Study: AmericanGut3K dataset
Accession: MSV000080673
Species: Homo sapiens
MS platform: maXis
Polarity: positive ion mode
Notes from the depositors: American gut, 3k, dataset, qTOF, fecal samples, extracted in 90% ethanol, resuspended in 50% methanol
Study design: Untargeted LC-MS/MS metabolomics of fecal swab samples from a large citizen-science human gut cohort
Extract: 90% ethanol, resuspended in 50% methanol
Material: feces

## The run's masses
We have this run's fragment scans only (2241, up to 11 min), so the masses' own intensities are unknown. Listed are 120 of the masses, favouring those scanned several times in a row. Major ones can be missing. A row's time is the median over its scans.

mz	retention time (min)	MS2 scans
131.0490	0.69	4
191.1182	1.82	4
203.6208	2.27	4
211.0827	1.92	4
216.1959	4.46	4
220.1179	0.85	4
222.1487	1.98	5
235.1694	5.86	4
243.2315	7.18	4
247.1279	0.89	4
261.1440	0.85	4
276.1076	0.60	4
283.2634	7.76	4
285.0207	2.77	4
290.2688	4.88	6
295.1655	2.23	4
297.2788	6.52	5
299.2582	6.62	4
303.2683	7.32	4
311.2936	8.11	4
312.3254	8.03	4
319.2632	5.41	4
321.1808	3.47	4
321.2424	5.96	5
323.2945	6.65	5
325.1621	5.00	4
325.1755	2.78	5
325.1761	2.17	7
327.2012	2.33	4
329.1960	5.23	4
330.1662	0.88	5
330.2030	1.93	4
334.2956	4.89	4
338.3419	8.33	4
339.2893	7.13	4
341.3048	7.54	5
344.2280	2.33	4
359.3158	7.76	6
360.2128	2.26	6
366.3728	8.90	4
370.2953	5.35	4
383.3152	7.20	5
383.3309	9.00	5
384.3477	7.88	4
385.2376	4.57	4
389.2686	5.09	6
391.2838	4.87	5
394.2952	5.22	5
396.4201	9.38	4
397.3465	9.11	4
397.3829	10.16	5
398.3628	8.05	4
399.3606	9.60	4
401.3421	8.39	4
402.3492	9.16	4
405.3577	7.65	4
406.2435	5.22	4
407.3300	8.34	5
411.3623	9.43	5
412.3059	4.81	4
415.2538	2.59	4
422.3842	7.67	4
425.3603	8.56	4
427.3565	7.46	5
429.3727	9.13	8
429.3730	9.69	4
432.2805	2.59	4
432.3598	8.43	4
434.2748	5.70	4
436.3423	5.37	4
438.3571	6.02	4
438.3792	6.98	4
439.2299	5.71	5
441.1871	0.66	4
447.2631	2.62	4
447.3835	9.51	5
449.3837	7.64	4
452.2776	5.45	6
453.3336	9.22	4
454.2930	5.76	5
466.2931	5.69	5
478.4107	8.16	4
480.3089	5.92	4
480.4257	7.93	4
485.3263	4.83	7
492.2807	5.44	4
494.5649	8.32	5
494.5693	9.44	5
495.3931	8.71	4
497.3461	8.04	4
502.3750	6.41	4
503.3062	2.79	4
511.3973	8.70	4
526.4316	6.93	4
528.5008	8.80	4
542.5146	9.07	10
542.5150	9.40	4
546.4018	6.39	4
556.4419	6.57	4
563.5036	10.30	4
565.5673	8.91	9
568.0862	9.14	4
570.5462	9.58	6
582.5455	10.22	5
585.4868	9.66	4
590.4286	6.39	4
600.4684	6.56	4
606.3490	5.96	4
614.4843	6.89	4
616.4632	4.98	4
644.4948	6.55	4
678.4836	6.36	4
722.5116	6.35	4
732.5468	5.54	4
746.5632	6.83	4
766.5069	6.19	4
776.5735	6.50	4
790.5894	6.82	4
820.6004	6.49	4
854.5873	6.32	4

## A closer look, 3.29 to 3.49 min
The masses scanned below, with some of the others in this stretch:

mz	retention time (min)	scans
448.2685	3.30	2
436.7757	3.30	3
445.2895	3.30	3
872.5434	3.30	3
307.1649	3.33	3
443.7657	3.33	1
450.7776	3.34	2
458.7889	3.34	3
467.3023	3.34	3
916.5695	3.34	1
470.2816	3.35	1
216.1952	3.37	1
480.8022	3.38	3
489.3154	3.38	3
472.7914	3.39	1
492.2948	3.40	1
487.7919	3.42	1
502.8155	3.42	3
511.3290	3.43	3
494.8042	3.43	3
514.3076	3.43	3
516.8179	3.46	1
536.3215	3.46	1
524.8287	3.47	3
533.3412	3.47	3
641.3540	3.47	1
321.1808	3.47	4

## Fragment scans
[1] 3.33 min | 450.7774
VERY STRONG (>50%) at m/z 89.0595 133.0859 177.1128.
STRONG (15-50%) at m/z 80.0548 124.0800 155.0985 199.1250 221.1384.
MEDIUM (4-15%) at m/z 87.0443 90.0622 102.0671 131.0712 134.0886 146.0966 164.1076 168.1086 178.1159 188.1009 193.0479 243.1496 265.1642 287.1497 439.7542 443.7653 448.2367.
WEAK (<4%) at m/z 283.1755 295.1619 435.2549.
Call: By mass alone: 146.0966 C10H12N+, 133.0859 C6H13O3+, 89.0595 C4H9O2+, 87.0443 C4H7O2+. Often a marker: 133.0859 (polyethylene glycol unit), 89.0595 (polyethylene glycol unit); isomers are possible. Formula: undetermined. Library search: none.

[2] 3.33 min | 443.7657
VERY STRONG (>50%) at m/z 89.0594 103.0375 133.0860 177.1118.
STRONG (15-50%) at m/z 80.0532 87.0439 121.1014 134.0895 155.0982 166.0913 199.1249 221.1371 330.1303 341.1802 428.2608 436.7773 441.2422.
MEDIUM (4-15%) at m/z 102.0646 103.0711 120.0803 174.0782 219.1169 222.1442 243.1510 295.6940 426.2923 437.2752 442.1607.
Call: By mass alone: 133.0860 C6H13O3+, 121.1014 C9H13+, 120.0803 C8H10N+, 89.0594 C4H9O2+, 87.0439 C4H7O2+. Often a marker: 133.0860 (polyethylene glycol unit), 89.0594 (polyethylene glycol unit); isomers are possible. Formula: undetermined. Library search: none.

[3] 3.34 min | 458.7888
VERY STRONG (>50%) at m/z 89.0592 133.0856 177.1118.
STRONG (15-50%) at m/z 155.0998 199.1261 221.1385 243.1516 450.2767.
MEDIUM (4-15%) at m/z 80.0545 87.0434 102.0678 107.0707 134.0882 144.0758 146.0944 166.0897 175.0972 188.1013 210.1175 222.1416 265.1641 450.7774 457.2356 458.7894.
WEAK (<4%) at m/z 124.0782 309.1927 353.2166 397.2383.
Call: By mass alone: 133.0856 C6H13O3+, 89.0592 C4H9O2+, 87.0434 C4H7O2+. Often a marker: 133.0856 (polyethylene glycol unit), 89.0592 (polyethylene glycol unit); isomers are possible. Formula: undetermined. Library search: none.

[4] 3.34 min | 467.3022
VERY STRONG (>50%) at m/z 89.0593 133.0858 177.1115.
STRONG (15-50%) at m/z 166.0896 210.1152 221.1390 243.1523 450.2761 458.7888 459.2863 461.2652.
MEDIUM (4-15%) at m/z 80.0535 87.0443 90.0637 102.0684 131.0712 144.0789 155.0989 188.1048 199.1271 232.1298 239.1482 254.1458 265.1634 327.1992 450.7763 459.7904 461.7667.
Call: Tentative composition C26H43O7+. This scan alone may not settle the call.

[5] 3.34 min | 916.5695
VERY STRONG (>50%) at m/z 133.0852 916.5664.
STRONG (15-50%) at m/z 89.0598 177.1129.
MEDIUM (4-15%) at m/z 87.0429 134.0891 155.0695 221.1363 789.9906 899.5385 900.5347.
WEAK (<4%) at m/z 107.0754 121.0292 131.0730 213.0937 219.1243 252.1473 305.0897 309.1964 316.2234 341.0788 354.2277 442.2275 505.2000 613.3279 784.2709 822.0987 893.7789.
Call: Tentative composition C40H86NO21+. Class: Organooxygen compounds.
Fragment ions: 916.5664 = precursor | 900.5347 = C39H82NO21+ (loss of CH4) | 899.5385 = C40H83O21+ (loss of NH3) | 442.2275 = C18H36NO11+ | 354.2277 = C19H32NO5+ | 155.0695 = C8H11O3+ | 133.0852 = C6H13O3+ | 89.0598 = C4H9O2+ | 87.0429 = C4H7O2+
Structure candidates for C40H82O21 [M+NH4]+, most likely first: 47% OCCOCCOCCOCCOCCOCCOCCOCCOCCOCCOCCOCCOCCOCCOCCOCCOCCOCCOCCOCCO | 53% not listed

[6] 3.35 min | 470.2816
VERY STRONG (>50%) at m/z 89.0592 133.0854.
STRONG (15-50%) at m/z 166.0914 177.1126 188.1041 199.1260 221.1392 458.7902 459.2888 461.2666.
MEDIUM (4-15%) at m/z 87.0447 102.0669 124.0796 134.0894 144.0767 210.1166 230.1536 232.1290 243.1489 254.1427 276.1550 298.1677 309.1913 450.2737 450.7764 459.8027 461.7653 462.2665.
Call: Neutral losses: HF to 450.2737. By mass alone: 144.0767 C5H10N3O2+, 133.0854 C6H13O3+, 89.0592 C4H9O2+. Often a marker: 133.0854 (polyethylene glycol unit), 89.0592 (polyethylene glycol unit); isomers are possible. Formula: undetermined. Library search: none.

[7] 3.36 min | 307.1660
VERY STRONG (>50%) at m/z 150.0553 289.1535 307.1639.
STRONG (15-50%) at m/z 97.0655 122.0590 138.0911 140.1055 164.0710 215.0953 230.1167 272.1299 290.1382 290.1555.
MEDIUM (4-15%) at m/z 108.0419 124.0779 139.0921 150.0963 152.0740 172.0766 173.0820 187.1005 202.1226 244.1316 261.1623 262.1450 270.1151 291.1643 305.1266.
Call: The ion is C16H23N2O4+.
Fragment ions: 307.1639 = precursor | 290.1382 = C16H20NO4+ (loss of NH3) | 289.1535 = C16H21N2O3+ (loss of H2O) | 244.1316 = C15H18NO2+ (loss of CH5NO2) | 230.1167 = C14H16NO2+ (loss of C2H7NO2) | 202.1226 = C13H16NO+ (loss of C3H7NO3) | 164.0710 = C9H10NO2+ (loss of C7H13NO2) | 150.0553 = C8H8NO2+ (loss of C8H15NO2) | 138.0911 = C8H12NO+ (loss of C8H11NO3) | 122.0590 = C7H8NO+ (loss of C9H15NO3) | 97.0655 = C6H9O+

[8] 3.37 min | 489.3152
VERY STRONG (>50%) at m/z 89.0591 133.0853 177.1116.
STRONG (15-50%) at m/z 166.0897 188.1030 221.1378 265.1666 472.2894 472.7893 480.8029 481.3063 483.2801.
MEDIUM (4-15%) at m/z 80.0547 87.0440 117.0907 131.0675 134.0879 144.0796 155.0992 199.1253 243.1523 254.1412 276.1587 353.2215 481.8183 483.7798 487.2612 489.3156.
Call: By mass alone: 133.0853 C6H13O3+, 117.0907 C6H13O2+, 89.0591 C4H9O2+, 87.0440 C4H7O2+. Often a marker: 133.0853 (polyethylene glycol unit), 89.0591 (polyethylene glycol unit); isomers are possible. Formula: undetermined. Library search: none.

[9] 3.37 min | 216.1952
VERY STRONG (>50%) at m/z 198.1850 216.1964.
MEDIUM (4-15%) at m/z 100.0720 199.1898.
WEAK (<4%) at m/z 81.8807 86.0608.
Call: The ion is C12H26NO2+. This scan alone may not settle the call.
Fragment ions: 216.1964 = precursor | 198.1850 = C12H24NO+ (loss of H2O)

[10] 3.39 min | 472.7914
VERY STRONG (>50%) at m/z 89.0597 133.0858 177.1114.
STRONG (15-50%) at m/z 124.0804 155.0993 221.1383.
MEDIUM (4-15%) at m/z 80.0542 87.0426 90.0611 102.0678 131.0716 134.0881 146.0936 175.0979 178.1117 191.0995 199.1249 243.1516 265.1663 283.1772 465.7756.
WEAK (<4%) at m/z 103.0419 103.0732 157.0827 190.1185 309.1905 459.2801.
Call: By mass alone: 133.0858 C6H13O3+, 89.0597 C4H9O2+. Often a marker: 133.0858 (polyethylene glycol unit), 89.0597 (polyethylene glycol unit); isomers are possible. Formula: undetermined. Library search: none.

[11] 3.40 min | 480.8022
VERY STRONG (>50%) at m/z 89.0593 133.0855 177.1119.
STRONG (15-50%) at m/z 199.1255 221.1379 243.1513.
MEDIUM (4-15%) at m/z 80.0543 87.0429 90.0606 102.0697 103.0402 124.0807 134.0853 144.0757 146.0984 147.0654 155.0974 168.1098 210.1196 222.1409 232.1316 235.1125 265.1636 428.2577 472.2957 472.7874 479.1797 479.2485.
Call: By mass alone: 133.0855 C6H13O3+, 89.0593 C4H9O2+. Often a marker: 133.0855 (polyethylene glycol unit), 89.0593 (polyethylene glycol unit); isomers are possible. Formula: undetermined. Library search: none.

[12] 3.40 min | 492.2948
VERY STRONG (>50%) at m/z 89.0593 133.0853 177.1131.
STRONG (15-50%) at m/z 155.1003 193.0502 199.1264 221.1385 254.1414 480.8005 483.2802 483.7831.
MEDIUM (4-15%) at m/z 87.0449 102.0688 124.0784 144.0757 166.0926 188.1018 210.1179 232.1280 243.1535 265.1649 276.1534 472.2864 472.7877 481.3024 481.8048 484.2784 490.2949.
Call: By mass alone: 133.0853 C6H13O3+, 89.0593 C4H9O2+. Often a marker: 133.0853 (polyethylene glycol unit), 89.0593 (polyethylene glycol unit); isomers are possible. Formula: undetermined. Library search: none.

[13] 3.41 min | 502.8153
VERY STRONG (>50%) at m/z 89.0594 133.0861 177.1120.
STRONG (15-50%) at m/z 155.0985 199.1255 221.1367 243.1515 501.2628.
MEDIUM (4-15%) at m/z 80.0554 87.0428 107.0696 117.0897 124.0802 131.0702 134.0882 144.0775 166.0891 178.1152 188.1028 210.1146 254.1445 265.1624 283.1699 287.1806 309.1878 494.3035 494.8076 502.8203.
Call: By mass alone: 131.0702 C6H11O3+, 107.0696 C4H11O3+, 89.0594 C4H9O2+. Often a marker: 89.0594 (polyethylene glycol unit); isomers are possible. Formula: undetermined. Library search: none.

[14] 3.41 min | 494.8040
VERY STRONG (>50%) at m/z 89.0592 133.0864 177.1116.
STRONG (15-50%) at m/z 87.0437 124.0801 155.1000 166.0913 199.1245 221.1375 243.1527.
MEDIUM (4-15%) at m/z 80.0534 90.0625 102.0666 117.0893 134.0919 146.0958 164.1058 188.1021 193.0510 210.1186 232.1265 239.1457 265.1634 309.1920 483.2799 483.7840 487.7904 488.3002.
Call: By mass alone: 146.0958 C10H12N+, 89.0592 C4H9O2+, 87.0437 C4H7O2+. Often a marker: 89.0592 (polyethylene glycol unit); isomers are possible. Formula: undetermined. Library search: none.

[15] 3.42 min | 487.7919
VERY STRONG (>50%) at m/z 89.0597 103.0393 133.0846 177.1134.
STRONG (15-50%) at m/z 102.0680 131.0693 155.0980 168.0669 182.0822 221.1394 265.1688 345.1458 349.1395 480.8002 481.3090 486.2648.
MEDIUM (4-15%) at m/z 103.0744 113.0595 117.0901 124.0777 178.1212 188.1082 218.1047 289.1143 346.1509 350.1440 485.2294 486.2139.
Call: By mass alone: 113.0595 C6H9O2+, 89.0597 C4H9O2+. Often a marker: 89.0597 (polyethylene glycol unit); isomers are possible. Formula: undetermined. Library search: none.

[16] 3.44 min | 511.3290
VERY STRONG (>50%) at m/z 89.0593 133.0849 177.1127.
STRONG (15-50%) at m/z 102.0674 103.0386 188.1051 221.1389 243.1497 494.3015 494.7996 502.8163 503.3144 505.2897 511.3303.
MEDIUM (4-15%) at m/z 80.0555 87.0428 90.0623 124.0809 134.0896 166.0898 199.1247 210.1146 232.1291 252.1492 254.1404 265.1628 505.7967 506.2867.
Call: Neutral losses: NH3 to 494.3015. By mass alone: 103.0386 C4H7O3+, 89.0593 C4H9O2+. Often a marker: 89.0593 (polyethylene glycol unit); isomers are possible. Formula: undetermined. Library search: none.

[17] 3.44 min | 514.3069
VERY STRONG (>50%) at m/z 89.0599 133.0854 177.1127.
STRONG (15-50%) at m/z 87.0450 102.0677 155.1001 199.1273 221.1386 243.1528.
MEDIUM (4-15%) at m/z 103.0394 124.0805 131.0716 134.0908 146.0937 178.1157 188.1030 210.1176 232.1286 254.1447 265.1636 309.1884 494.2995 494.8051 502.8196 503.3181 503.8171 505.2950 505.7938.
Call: By mass alone: 133.0854 C6H13O3+, 89.0599 C4H9O2+. Often a marker: 133.0854 (polyethylene glycol unit), 89.0599 (polyethylene glycol unit); isomers are possible. Formula: undetermined. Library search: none.

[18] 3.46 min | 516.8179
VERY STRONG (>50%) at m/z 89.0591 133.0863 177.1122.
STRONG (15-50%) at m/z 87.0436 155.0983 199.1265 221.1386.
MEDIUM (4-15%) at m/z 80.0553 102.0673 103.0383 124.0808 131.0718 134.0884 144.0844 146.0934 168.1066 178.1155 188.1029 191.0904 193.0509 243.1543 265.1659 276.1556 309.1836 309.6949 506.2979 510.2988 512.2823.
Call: By mass alone: 103.0383 C4H7O3+, 89.0591 C4H9O2+, 87.0436 C4H7O2+. Often a marker: 89.0591 (polyethylene glycol unit); isomers are possible. Formula: undetermined. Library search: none.

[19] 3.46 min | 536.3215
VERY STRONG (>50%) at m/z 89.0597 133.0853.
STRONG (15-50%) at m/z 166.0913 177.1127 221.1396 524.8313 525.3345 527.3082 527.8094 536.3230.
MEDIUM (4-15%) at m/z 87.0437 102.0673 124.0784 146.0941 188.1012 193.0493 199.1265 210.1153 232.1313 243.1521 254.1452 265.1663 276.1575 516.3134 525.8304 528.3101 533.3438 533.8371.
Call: Neutral losses: HF to 516.3134. By mass alone: 133.0853 C6H13O3+, 89.0597 C4H9O2+, 87.0437 C4H7O2+. Often a marker: 133.0853 (polyethylene glycol unit), 89.0597 (polyethylene glycol unit); isomers are possible. Formula: undetermined. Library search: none.

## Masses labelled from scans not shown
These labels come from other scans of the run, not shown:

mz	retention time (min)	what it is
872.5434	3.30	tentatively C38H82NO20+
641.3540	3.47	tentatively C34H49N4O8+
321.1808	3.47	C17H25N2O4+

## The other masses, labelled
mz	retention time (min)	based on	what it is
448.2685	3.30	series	probably an ethoxylated polymer, in a series with steps of C2H4O
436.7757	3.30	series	probably an ethoxylated polymer, in a series with steps of C2H4O
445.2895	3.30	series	probably an ethoxylated polymer, in a series with steps of C2H4O
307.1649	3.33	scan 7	C16H23N2O4+
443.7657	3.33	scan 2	unassigned
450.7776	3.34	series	probably an ethoxylated polymer, in a series with steps of C2H4O
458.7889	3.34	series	probably an ethoxylated polymer, in a series with steps of C2H4O
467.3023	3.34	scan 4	tentatively C26H43O7+, in a PEG-type series, so probably a contaminant
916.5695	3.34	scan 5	tentatively C40H86NO21+
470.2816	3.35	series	probably an ethoxylated polymer, in a series with steps of C2H4O
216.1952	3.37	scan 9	probably C12H26NO2+
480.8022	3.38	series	probably an ethoxylated polymer, in a series with steps of C2H4O
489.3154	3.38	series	probably an ethoxylated polymer, in a series with steps of C2H4O
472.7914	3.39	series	probably an ethoxylated polymer, in a series with steps of C2H4O
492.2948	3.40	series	probably an ethoxylated polymer, in a series with steps of C2H4O
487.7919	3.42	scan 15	unassigned
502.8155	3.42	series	probably an ethoxylated polymer, in a series with steps of C2H4O
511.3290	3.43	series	probably an ethoxylated polymer, in a series with steps of C2H4O
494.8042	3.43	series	probably an ethoxylated polymer, in a series with steps of C2H4O
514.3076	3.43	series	probably an ethoxylated polymer, in a series with steps of C2H4O
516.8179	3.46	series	probably an ethoxylated polymer, in a series with steps of C2H4O
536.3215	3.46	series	probably an ethoxylated polymer, in a series with steps of C2H4O
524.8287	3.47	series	probably an ethoxylated polymer, in a series with steps of C2H4O
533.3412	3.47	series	probably an ethoxylated polymer, in a series with steps of C2H4O